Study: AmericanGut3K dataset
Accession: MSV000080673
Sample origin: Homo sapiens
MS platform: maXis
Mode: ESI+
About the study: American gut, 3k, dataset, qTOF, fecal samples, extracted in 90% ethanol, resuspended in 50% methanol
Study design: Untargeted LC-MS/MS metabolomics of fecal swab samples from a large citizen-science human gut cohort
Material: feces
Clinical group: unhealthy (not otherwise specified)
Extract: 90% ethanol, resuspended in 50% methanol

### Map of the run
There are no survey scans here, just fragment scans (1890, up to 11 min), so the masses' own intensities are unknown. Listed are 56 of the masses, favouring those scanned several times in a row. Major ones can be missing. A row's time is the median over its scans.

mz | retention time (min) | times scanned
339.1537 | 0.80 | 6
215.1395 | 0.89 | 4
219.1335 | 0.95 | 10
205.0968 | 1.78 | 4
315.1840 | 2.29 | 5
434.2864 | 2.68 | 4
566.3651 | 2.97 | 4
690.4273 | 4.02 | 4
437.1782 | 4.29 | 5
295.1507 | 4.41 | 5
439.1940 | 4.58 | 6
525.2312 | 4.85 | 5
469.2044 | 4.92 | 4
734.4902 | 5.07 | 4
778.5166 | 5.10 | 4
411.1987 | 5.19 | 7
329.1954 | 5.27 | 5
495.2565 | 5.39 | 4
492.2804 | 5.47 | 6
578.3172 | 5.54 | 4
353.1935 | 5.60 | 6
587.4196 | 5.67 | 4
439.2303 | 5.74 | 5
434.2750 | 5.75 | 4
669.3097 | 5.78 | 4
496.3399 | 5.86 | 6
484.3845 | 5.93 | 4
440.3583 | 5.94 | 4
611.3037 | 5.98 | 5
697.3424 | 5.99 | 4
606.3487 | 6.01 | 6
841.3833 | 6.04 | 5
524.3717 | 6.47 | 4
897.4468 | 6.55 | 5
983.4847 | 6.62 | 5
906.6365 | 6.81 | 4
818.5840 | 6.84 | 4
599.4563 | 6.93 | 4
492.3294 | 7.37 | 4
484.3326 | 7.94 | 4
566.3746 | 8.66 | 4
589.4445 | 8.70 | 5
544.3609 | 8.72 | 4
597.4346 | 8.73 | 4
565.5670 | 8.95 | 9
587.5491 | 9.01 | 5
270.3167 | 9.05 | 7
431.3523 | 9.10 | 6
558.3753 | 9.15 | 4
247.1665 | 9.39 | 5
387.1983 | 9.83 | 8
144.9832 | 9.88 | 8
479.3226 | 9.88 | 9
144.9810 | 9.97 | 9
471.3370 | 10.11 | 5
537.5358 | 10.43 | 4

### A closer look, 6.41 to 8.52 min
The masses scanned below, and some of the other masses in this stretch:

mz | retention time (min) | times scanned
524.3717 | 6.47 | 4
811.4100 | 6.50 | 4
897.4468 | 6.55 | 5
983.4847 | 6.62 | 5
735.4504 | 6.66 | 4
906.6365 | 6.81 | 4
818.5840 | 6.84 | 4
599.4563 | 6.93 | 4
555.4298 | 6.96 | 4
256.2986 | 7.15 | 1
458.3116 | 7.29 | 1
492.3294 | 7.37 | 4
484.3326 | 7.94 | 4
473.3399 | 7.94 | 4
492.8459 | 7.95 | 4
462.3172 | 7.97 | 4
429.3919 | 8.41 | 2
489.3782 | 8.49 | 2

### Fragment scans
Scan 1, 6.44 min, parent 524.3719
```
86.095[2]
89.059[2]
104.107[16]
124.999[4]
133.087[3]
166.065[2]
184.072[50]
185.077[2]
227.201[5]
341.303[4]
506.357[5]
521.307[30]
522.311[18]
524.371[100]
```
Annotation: lysophosphatidylcholine; LPC 18:0; C26H54NO7P; [M+H]+. The spectrum gives chain length, not branching or attachment site.
Assigned peaks:
  524.371 = C26H55NO7P+ precursor
  341.303 = C21H41O3+ (C5H14NO4P lost)
  227.201 = C14H27O2+
  184.072 = C5H15NO4P+
  124.999 = C2H6O4P+
  104.107 = C5H14NO+

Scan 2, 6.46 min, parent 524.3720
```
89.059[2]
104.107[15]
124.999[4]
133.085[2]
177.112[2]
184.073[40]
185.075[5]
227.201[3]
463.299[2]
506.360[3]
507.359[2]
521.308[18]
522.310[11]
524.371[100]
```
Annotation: [M+H]+ of LPC 18:0, C26H54NO7P (rule-based lipid annotation).
Assigned peaks:
  524.371 = C26H55NO7P+ precursor
  506.360 = C26H53NO6P+ (H2O lost)
  227.201 = C14H27O2+
  184.073 = C5H15NO4P+
  124.999 = C2H6O4P+
  104.107 = C5H14NO+

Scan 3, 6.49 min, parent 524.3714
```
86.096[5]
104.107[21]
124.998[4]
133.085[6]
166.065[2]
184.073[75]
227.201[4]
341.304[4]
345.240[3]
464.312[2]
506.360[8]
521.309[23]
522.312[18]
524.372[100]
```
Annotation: Level 3: LPC 18:0 | C26H54NO7P | [M+H]+.
Assigned peaks:
  524.372 = C26H55NO7P+ precursor
  506.360 = C26H53NO6P+ (H2O lost)
  341.304 = C21H41O3+ (C5H14NO4P lost)
  184.073 = C5H15NO4P+
  104.107 = C5H14NO+
  86.096 = C5H12N+

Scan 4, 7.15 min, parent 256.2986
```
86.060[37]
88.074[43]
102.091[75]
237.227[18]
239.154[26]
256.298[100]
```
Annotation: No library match. No confident formula.

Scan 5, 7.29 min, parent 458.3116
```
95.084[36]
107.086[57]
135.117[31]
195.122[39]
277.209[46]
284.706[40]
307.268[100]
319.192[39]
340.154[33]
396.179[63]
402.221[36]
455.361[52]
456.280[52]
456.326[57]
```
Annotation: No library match. No confident formula. Low-mass fragments fit 135.117 C10H15+, 107.086 C8H11+.

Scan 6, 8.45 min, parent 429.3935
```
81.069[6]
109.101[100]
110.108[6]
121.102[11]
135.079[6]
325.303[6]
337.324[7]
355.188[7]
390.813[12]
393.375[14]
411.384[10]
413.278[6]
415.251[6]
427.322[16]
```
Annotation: Composition C26H53O4+; not identified further. Confidence 0.95.
Assigned peaks:
  411.384 = C26H51O3+ (H2O lost)
  135.079 = C9H11O+
  109.101 = C8H13+
  81.069 = C6H9+

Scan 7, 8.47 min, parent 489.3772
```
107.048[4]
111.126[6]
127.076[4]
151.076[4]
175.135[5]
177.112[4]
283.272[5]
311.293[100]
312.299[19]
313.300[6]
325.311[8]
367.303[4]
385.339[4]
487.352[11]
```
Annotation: Ion C27H53O7+, likely [M+H]+ of C27H52O7; structure open. Confidence 0.91.
Assigned peaks:
  325.311 = C21H41O2+ (C6H12O5 lost)
  311.293 = C20H39O2+ (C7H14O5 lost)
  151.076 = C9H11O2+
  127.076 = C7H11O2+
Candidates for C27H52O7 [M+H]+, with the chance of each:
  23% CCCCCCCCCCCCCCCCCC(=O)OCCOCCOCCOCCC(=O)O
  4% CCCCCCCCCCCCCCCCCC(=O)OCCOCCOCCOCC(=O)OC
  73% not listed

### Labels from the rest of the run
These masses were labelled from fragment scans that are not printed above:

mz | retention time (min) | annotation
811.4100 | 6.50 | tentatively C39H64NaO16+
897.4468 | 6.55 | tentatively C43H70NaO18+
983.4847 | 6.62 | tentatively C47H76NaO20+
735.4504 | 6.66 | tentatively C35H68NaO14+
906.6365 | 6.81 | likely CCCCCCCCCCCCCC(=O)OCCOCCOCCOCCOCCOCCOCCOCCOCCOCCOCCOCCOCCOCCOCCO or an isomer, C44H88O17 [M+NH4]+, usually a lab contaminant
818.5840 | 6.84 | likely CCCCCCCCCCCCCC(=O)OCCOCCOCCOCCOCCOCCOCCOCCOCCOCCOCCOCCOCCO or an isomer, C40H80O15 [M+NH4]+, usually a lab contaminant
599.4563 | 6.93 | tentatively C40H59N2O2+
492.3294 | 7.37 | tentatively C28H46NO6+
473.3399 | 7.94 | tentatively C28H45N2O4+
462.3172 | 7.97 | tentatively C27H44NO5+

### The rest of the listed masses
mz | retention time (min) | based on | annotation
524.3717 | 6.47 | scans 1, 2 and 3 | LPC 18:0, C26H54NO7P [M+H]+
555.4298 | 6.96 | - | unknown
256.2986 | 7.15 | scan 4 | unknown
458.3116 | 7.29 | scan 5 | unknown
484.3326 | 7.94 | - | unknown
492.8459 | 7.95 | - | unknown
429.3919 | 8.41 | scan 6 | C26H53O4+
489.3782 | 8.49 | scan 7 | probably C27H52O7 [M+H]+